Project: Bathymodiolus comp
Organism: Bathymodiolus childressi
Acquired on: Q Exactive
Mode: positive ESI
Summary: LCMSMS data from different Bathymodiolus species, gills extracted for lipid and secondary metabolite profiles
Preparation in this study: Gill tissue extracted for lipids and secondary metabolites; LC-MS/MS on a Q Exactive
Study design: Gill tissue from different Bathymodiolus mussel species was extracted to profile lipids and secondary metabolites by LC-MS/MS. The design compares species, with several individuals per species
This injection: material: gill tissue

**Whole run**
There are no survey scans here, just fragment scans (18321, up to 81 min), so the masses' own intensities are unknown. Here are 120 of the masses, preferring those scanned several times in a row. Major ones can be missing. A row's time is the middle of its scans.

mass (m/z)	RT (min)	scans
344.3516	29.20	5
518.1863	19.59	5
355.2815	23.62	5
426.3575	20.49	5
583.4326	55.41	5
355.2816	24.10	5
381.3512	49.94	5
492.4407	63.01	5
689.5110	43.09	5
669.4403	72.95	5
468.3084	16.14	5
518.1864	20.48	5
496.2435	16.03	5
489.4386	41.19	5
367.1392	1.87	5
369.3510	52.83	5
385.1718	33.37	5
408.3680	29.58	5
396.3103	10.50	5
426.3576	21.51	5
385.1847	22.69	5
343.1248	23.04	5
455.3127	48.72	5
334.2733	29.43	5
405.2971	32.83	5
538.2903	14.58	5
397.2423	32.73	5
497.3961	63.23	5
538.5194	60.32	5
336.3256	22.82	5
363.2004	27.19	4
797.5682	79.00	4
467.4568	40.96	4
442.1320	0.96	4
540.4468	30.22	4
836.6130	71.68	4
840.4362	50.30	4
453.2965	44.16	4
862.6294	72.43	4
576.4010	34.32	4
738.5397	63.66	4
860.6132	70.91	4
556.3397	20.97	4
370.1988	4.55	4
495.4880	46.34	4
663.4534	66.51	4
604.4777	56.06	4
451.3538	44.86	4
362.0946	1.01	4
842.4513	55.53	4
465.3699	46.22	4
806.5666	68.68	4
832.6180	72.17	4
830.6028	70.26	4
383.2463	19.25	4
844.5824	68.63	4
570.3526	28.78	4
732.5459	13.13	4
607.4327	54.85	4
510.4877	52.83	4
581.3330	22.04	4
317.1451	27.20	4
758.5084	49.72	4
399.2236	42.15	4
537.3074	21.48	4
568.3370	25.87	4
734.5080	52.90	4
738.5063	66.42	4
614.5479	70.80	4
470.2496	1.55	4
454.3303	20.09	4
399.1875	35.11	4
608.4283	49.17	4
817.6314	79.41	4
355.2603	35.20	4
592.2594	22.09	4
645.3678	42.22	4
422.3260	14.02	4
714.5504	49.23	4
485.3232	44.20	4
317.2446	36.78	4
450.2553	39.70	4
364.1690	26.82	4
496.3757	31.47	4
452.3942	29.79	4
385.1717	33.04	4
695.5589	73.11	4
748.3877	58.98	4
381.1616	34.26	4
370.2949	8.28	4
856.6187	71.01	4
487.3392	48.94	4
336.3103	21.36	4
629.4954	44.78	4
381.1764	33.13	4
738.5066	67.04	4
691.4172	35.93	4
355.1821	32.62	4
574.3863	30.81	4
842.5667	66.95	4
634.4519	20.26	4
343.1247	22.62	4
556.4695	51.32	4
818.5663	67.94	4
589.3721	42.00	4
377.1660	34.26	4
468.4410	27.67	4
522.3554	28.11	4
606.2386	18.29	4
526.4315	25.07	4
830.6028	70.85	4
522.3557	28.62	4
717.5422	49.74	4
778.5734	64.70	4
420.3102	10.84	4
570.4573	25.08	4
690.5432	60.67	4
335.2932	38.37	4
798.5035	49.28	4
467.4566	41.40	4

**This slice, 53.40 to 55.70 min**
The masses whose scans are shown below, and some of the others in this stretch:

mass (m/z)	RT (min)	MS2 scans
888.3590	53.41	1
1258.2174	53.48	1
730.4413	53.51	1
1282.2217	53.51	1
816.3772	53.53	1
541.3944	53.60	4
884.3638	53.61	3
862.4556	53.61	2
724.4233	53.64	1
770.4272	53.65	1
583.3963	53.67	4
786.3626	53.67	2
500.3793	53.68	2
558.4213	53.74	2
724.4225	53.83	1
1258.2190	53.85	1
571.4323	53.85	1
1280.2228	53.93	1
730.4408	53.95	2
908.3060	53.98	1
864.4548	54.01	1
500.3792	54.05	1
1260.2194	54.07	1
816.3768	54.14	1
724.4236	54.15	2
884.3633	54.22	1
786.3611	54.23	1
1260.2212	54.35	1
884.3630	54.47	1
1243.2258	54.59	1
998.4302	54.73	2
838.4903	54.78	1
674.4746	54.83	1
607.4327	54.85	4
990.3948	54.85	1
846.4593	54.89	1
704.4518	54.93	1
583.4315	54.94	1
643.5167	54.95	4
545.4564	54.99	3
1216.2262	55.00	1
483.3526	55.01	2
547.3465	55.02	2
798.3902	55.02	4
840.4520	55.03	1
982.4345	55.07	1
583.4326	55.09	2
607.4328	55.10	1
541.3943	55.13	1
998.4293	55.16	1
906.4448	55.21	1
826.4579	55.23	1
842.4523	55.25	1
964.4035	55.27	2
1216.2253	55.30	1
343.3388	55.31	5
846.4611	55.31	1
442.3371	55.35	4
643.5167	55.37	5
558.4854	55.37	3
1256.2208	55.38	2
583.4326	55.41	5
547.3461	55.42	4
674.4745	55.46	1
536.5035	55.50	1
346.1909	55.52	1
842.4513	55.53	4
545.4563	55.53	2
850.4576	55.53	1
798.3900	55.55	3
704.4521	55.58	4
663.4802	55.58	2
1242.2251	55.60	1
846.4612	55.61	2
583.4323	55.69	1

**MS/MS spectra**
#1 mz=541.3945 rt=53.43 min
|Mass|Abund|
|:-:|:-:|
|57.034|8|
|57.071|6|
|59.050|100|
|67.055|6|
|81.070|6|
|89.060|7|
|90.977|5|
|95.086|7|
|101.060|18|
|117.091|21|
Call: [M+H]+ of C27H56O10, probably PPG (9), CC(O)COC(C)COC(C)COC(C)COC(C)COC(C)COC(C)COC(C)COC(C)CO.
Peak assignments:
  57.034 = C3H5O+
  57.071 = C4H9+
  59.050 = C3H7O+
  67.055 = C5H7+
  81.070 = C6H9+
  89.060 = C4H9O2+ from *COC(C)CO
  95.086 = C7H11+
  101.060 = C5H9O2+
  117.091 = C6H13O2+
Structure candidates for C27H56O10 [M+H]+, most likely first:
  PPG (9), CC(O)COC(C)COC(C)COC(C)COC(C)COC(C)COC(C)COC(C)COC(C)CO, p=0.71
  other, p=0.29

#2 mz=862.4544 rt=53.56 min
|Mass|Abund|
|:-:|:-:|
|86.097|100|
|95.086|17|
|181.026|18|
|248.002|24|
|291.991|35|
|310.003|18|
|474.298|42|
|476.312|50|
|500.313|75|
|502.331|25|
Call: Small ions: 95.086 C7H11+, 86.097 C5H12N+.

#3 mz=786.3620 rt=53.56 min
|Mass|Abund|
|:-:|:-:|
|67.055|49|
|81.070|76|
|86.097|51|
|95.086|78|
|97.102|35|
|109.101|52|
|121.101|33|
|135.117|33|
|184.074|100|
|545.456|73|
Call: Small ions: 135.117 C10H15+, 121.101 C9H13+, 109.101 C8H13+, 97.102 C7H13+, 95.086 C7H11+, 86.097 C5H12N+, 81.070 C6H9+, 67.055 C5H7+.

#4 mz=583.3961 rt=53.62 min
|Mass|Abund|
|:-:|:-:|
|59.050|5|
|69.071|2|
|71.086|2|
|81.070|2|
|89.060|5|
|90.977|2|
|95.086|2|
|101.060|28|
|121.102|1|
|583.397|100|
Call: Small ions: 101.060 C5H9O2+, 95.086 C7H11+, 89.060 C4H9O2+, 81.070 C6H9+, 71.086 C5H11+, 69.071 C5H9+, 59.050 C3H7O+. Often a marker: 89.060 (polyethylene glycol unit); isomers are possible.

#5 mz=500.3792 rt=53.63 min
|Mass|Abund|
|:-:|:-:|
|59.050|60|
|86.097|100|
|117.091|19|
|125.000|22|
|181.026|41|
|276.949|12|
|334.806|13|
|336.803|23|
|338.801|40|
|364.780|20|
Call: Tentative composition C24H54NO9+.

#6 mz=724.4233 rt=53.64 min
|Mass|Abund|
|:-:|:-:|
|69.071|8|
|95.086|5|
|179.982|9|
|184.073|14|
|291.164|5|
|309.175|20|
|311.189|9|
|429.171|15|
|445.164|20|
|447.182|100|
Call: Small ions: 95.086 C7H11+, 69.071 C5H9+.

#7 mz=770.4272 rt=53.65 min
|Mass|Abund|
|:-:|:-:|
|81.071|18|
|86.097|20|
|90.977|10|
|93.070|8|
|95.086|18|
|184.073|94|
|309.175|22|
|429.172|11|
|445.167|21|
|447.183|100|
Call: Small ions: 95.086 C7H11+, 93.070 C7H9+, 86.097 C5H12N+, 81.071 C6H9+.

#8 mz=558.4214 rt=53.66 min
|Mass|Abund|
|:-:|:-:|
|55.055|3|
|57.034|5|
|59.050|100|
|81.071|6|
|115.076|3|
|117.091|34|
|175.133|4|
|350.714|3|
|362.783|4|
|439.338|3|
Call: [M+NH4]+ of C27H56O10; best candidate, uncertain: PPG (9), CC(O)COC(C)COC(C)COC(C)COC(C)COC(C)COC(C)COC(C)COC(C)CO. Likely class: Organooxygen compounds.
Peak assignments:
  57.034 = C3H5O+
  59.050 = C3H7O+
  81.071 = C6H9+
  117.091 = C6H13O2+
  175.133 = C9H19O3+
Structure candidates for C27H56O10 [M+NH4]+, most likely first:
  PPG (9), CC(O)COC(C)COC(C)COC(C)COC(C)COC(C)COC(C)COC(C)COC(C)CO, p=0.58
  other, p=0.42

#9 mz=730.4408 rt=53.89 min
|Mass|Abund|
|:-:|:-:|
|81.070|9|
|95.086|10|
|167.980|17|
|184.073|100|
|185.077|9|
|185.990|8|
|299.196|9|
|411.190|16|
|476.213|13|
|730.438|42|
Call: The ion is best explained as C41H65NO8P+.
Peak assignments:
  81.070 = C6H9+
  95.086 = C7H11+
  184.073 = C5H15NO4P+
  730.438 = C41H65NO8P+ (precursor)

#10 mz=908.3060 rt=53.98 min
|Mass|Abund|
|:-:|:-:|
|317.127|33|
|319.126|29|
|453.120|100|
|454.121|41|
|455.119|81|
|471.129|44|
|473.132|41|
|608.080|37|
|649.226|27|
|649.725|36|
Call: No confident match or formula.

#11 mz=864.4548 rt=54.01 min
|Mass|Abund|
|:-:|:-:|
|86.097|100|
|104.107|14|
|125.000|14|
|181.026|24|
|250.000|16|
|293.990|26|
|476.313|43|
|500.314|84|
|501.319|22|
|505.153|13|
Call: Small ions: 104.107 C5H14NO+, 86.097 C5H12N+.

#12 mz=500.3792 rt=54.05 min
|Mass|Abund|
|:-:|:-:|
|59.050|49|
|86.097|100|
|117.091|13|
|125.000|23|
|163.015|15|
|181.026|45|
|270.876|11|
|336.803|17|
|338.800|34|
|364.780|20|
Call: Tentative composition C24H54NO9+.

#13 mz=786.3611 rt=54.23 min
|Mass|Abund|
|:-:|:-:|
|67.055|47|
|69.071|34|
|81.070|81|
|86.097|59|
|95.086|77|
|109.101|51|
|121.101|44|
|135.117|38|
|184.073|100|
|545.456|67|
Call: Small ions: 135.117 C10H15+, 121.101 C9H13+, 109.101 C8H13+, 95.086 C7H11+, 86.097 C5H12N+, 81.070 C6H9+, 69.071 C5H9+, 67.055 C5H7+.

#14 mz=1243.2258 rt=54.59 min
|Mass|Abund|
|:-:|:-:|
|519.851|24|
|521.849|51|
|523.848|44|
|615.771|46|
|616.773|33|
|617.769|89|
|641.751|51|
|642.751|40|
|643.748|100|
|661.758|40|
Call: Unknown.

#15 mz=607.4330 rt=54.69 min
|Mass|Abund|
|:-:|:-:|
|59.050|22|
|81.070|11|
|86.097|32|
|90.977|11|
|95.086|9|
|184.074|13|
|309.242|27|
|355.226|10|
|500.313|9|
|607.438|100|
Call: Small ions: 95.086 C7H11+, 86.097 C5H12N+, 81.070 C6H9+, 59.050 C3H7O+.

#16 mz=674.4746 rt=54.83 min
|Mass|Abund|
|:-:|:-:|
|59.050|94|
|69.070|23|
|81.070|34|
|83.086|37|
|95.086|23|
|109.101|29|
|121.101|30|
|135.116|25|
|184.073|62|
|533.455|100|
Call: Composition C36H69NO8P+; not identified further.
Peak assignments:
  59.050 = C3H7O+
  69.070 = C5H9+
  81.070 = C6H9+
  83.086 = C6H11+
  95.086 = C7H11+
  109.101 = C8H13+
  121.101 = C9H13+
  135.116 = C10H15+
  184.073 = C5H15NO4P+

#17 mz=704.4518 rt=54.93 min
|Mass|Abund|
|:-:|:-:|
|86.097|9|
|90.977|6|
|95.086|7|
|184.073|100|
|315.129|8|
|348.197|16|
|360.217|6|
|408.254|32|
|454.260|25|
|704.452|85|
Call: Small ions: 95.086 C7H11+, 86.097 C5H12N+. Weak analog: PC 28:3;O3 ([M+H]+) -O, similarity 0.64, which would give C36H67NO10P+.

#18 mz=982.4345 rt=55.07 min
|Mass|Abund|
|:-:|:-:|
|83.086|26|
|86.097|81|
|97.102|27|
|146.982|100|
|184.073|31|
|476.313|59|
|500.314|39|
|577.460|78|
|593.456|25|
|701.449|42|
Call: Small ions: 97.102 C7H13+, 86.097 C5H12N+, 83.086 C6H11+.

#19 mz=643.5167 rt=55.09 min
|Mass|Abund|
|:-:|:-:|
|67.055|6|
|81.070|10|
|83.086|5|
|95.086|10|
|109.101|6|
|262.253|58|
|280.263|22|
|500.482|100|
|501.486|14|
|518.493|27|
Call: [M+H]+ of C36H71N2O5P; a weak lead is CCCCCCCCCC=CCCC=CC(O)C(COP(=O)(O)CCN)NC(=O)CCCCCCCCCCCCCCC or something close to it. Likely class: Sphingolipids.
Peak assignments:
  67.055 = C5H7+
  81.070 = C6H9+
  83.086 = C6H11+
  95.086 = C7H11+
  109.101 = C8H13+
  262.253 = C18H32N+
  280.263 = C18H34NO+
  500.482 = C34H62NO+
  518.493 = C34H64NO2+
Structure candidates for C36H71N2O5P [M+H]+, most likely first:
  CCCCCCCCCC=CCCC=CC(O)C(COP(=O)(O)CCN)NC(=O)CCCCCCCCCCCCCCC, p=0.38
  other, p=0.62

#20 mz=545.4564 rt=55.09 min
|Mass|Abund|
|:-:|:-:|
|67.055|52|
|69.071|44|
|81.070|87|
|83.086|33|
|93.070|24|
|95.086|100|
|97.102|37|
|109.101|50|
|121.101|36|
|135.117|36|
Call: Tentative composition C35H61O4+.
Peak assignments:
  67.055 = C5H7+
  69.071 = C5H9+
  81.070 = C6H9+
  83.086 = C6H11+
  93.070 = C7H9+
  95.086 = C7H11+
  97.102 = C7H13+
  109.101 = C8H13+
  121.101 = C9H13+
  135.117 = C10H15+

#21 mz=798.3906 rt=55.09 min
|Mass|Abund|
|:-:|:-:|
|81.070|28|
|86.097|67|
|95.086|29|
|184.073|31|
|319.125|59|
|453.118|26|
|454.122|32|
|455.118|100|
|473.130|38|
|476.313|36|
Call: Small ions: 95.086 C7H11+, 86.097 C5H12N+, 81.070 C6H9+.

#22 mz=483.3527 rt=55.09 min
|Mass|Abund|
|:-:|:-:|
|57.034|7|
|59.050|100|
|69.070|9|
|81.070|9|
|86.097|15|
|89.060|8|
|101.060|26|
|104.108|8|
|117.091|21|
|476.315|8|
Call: Small ions: 117.091 C6H13O2+, 104.108 C5H14NO+, 101.060 C5H9O2+, 89.060 C4H9O2+, 86.097 C5H12N+, 81.070 C6H9+, 69.070 C5H9+.

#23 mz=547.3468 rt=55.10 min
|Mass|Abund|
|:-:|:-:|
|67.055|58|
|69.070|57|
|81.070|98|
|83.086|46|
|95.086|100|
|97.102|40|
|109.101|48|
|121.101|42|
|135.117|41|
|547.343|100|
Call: Ranked ion formulas (unconfirmed): C28H51O10+ 0.63. If right, neutral C28H50O10, [M+H]+. Assuming C28H51O10+: assigned product ions: 135.117 C10H15+, 121.101 C9H13+, 109.101 C8H13+, 97.102 C7H13+, 95.086 C7H11+, 83.086 C6H11+, 81.070 C6H9+, 69.070 C5H9+, 67.055 C5H7+.

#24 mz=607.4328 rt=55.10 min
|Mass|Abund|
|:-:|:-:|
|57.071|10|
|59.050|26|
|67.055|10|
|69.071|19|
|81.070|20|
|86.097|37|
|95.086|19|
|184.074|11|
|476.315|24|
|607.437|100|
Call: Small ions: 95.086 C7H11+, 86.097 C5H12N+, 81.070 C6H9+, 67.055 C5H7+, 59.050 C3H7O+, 57.071 C4H9+.

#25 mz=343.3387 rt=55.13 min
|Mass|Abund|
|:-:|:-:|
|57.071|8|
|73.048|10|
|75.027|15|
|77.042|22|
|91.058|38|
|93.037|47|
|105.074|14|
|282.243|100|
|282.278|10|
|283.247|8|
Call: No confident match or formula.

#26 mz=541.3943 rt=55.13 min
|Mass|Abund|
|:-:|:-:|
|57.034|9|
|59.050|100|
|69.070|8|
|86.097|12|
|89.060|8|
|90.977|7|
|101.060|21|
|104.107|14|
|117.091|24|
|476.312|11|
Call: Small ions: 117.091 C6H13O2+, 104.107 C5H14NO+, 101.060 C5H9O2+, 89.060 C4H9O2+, 86.097 C5H12N+, 69.070 C5H9+, 59.050 C3H7O+, 57.034 C3H5O+.

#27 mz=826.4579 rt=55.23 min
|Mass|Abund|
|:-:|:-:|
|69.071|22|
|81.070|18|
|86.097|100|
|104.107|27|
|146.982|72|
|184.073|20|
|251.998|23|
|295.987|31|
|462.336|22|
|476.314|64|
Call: Tentative composition C42H68NO15+. This spectrum alone may not be enough to confirm it.
Peak assignments:
  69.071 = C5H9+
  81.070 = C6H9+
  462.336 = C28H46O5+•
  476.314 = C28H44O6+•

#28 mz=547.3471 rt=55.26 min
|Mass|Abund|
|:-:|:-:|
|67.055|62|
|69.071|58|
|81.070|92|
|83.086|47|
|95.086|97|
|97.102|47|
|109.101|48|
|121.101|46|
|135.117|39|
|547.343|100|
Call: Ranked ion formulas (unconfirmed): C28H51O10+ 0.75. If right, neutral C28H50O10, [M+H]+. Assuming C28H51O10+: assigned ions: 135.117 C10H15+, 121.101 C9H13+, 109.101 C8H13+, 97.102 C7H13+, 95.086 C7H11+, 83.086 C6H11+, 81.070 C6H9+, 69.071 C5H9+, 67.055 C5H7+.

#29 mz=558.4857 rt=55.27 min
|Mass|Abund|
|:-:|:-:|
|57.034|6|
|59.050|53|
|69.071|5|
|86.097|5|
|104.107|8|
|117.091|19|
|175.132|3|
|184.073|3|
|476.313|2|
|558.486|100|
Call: A weak lead: Cer 34:2;O2, C34H65NO3, [M+Na]+. This ion alone may not settle the call.
Peak assignments:
  57.034 = C3H5O+
  59.050 = C3H7O+
  69.071 = C5H9+
  86.097 = C5H12N+
  104.107 = C5H14NO+
  117.091 = C6H13O2+
  175.132 = C9H19O3+
  558.486 = C34H65NNaO3+ (precursor)

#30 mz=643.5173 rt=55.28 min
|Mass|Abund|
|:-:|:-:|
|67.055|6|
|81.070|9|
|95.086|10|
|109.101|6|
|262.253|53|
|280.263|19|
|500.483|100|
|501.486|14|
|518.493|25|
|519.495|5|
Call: [M+H]+ of C36H71N2O5P; a weak lead is CCCCCCCCCC=CCCC=CC(O)C(COP(=O)(O)CCN)NC(=O)CCCCCCCCCCCCCCC or something close to it. Likely class: Sphingolipids.
Peak assignments:
  67.055 = C5H7+
  81.070 = C6H9+
  95.086 = C7H11+
  109.101 = C8H13+
  262.253 = C18H32N+
  280.263 = C18H34NO+
  500.483 = C34H62NO+
  518.493 = C34H64NO2+
Structure candidates for C36H71N2O5P [M+H]+, most likely first:
  CCCCCCCCCC=CCCC=CC(O)C(COP(=O)(O)CCN)NC(=O)CCCCCCCCCCCCCCC, p=0.38
  other, p=0.62

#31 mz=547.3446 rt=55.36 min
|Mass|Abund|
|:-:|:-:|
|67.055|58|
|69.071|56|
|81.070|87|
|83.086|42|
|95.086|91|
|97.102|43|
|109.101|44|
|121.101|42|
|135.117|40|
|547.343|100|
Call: Small ions: 135.117 C10H15+, 121.101 C9H13+, 109.101 C8H13+, 97.102 C7H13+, 95.086 C7H11+, 83.086 C6H11+, 81.070 C6H9+, 69.071 C5H9+, 67.055 C5H7+. Ranked ion formulas (unconfirmed): C32H51O5S+ 0.36; C26H52NaO10+ 0.12.

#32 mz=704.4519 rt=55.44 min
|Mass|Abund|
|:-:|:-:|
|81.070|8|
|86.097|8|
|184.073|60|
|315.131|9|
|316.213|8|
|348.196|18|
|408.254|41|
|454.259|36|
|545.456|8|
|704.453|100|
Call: Ranked ion formulas (unconfirmed): C43H62NO7+ 0.56. If right, neutral C43H61NO7, [M+H]+. Assuming C43H62NO7+: fragments: 454.259 C27H36NO5+, 408.254 C26H34NO3+, 348.196 C23H26NO2+, 316.213 C16H30NO5+, 86.097 C5H12N+, 81.070 C6H9+.

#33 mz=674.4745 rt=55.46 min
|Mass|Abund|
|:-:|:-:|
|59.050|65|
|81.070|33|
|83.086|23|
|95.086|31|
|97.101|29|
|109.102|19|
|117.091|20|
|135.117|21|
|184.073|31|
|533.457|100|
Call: Composition C36H69NO8P+; not identified further.
Peak assignments:
  59.050 = C3H7O+
  81.070 = C6H9+
  83.086 = C6H11+
  95.086 = C7H11+
  97.101 = C7H13+
  109.102 = C8H13+
  117.091 = C6H13O2+
  135.117 = C10H15+
  184.073 = C5H15NO4P+
  533.457 = C34H61O4+

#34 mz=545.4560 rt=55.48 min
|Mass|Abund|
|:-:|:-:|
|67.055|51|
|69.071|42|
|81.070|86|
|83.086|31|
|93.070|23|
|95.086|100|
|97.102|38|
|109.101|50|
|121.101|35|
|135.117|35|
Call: Tentative composition C35H61O4+.
Peak assignments:
  67.055 = C5H7+
  69.071 = C5H9+
  81.070 = C6H9+
  83.086 = C6H11+
  93.070 = C7H9+
  95.086 = C7H11+
  97.102 = C7H13+
  109.101 = C8H13+
  121.101 = C9H13+
  135.117 = C10H15+

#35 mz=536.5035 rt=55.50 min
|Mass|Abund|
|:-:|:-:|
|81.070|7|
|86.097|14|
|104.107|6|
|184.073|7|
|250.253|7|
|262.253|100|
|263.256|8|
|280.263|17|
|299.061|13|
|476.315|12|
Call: Composition C34H66NO3+; not identified further.

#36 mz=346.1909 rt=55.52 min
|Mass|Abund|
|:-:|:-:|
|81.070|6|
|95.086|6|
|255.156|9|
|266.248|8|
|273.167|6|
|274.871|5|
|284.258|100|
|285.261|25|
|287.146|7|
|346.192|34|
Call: Small ions: 95.086 C7H11+, 81.070 C6H9+.

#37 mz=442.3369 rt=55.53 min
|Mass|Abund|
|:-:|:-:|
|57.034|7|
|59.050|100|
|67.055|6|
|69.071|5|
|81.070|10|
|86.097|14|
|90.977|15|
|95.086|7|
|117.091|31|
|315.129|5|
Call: [M+NH4]+ of C21H44O8; probably PPG (7), CC(O)COC(C)COC(C)COC(C)COC(C)COC(C)COC(C)CO or a near isomer. Likely class: Organooxygen compounds.
Peak assignments:
  57.034 = C3H5O+
  59.050 = C3H7O+
  67.055 = C5H7+
  69.071 = C5H9+
  81.070 = C6H9+
  95.086 = C7H11+
  117.091 = C6H13O2+
Structure candidates for C21H44O8 [M+NH4]+, most likely first:
  PPG (7), CC(O)COC(C)COC(C)COC(C)COC(C)COC(C)COC(C)CO, p=0.33
  CC(O)COCC(C)OCC(C)OCC(C)OCC(C)OCC(C)OCC(C)O, p=0.06
  other, p=0.61

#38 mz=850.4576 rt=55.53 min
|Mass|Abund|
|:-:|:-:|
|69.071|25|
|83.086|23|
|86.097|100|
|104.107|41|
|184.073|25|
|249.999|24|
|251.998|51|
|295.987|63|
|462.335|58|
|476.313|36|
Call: Small ions: 104.107 C5H14NO+, 86.097 C5H12N+, 83.086 C6H11+, 69.071 C5H9+. Often a marker: 104.107 (choline); isomers are possible.

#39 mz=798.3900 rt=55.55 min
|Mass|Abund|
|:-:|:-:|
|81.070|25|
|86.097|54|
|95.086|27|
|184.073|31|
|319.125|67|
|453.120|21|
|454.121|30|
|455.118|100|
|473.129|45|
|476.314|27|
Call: Small ions: 95.086 C7H11+, 86.097 C5H12N+, 81.070 C6H9+.

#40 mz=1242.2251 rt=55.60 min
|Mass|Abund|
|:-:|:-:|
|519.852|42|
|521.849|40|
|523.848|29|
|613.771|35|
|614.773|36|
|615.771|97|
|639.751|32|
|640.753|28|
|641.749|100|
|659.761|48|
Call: No annotation.

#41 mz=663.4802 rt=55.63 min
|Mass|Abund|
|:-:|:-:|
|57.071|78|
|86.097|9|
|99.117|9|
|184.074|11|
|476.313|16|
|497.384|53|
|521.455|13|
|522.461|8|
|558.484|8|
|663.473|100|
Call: Small ions: 99.117 C7H15+, 86.097 C5H12N+.

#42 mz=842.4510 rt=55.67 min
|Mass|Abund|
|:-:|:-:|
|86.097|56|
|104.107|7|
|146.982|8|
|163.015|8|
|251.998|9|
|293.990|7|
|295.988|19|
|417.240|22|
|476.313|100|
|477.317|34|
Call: Small ions: 104.107 C5H14NO+, 86.097 C5H12N+.

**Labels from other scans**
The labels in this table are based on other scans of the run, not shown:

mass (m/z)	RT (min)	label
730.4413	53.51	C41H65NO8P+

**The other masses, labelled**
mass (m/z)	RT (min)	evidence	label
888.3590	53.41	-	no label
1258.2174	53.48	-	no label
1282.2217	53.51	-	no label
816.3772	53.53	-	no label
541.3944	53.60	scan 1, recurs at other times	likely PPG (9), C27H56O10 [M+H]+, usually a lab contaminant (perhaps background, or a peak's tail)
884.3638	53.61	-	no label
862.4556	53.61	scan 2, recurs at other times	no label (perhaps background, or a peak's tail)
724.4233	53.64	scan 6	no label
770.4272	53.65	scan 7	no label
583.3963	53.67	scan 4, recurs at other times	no label (perhaps background, or a peak's tail)
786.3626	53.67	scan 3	no label
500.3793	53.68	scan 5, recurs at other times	tentatively C24H54NO9+ (perhaps background, or a peak's tail)
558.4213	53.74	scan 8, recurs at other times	tentatively PPG (9), C27H56O10 [M+NH4]+, usually a lab contaminant (perhaps background, or a peak's tail)
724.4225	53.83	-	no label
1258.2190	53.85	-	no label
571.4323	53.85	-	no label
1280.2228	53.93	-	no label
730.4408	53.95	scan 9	C41H65NO8P+
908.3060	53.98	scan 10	no label
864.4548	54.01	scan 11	no label
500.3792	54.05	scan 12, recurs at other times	tentatively C24H54NO9+ (perhaps background, or a peak's tail)
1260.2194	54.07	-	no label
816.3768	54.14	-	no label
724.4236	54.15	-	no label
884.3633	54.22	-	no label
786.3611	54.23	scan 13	no label
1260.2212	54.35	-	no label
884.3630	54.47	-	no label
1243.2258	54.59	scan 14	no label
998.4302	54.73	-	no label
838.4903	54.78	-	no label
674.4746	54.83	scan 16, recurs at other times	C36H69NO8P+ (perhaps background, or a peak's tail)
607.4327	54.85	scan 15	no label
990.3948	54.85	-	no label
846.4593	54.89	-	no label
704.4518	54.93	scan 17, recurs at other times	no label (perhaps background, or a peak's tail)
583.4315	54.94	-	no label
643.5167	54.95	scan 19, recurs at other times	tentatively CCCCCCCCCC=CCCC=CC(O)C(COP(=O)(O)CCN)NC(=O)CCCCCCCCCCCCCCC or an isomer, C36H71N2O5P [M+H]+ (perhaps background, or a peak's tail)
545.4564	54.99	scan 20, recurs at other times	tentatively C35H61O4+ (perhaps background, or a peak's tail)
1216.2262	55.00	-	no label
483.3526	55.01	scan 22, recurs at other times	no label (perhaps background, or a peak's tail)
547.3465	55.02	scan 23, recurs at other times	no label (perhaps background, or a peak's tail)
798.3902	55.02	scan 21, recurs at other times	no label (perhaps background, or a peak's tail)
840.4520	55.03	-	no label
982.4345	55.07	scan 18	no label
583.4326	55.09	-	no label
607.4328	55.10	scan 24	no label
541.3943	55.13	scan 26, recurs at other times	no label (perhaps background, or a peak's tail)
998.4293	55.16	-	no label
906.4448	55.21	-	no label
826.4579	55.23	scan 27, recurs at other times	tentatively C42H68NO15+ (perhaps background, or a peak's tail)
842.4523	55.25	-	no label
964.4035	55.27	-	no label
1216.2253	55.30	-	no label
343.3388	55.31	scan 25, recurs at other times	no label (perhaps background, or a peak's tail)
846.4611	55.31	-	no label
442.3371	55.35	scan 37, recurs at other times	likely PPG (7) or an isomer, C21H44O8 [M+NH4]+, usually a lab contaminant (perhaps background, or a peak's tail)
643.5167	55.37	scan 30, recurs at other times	tentatively CCCCCCCCCC=CCCC=CC(O)C(COP(=O)(O)CCN)NC(=O)CCCCCCCCCCCCCCC or an isomer, C36H71N2O5P [M+H]+ (perhaps background, or a peak's tail)
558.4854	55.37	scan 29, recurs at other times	tentatively Cer 34:2;O2, C34H65NO3 [M+Na]+ (perhaps background, or a peak's tail)
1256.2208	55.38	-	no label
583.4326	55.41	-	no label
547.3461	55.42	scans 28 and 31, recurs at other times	no label (perhaps background, or a peak's tail)
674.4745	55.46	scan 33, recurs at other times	C36H69NO8P+ (perhaps background, or a peak's tail)
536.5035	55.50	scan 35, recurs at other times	probably C34H66NO3+ (perhaps background, or a peak's tail)
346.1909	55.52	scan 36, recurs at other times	no label (perhaps background, or a peak's tail)
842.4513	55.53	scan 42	no label
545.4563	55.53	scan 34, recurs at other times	tentatively C35H61O4+ (perhaps background, or a peak's tail)
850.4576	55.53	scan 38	no label
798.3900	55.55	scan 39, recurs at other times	no label (perhaps background, or a peak's tail)
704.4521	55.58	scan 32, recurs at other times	no label (perhaps background, or a peak's tail)
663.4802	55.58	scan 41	no label
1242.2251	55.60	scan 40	no label
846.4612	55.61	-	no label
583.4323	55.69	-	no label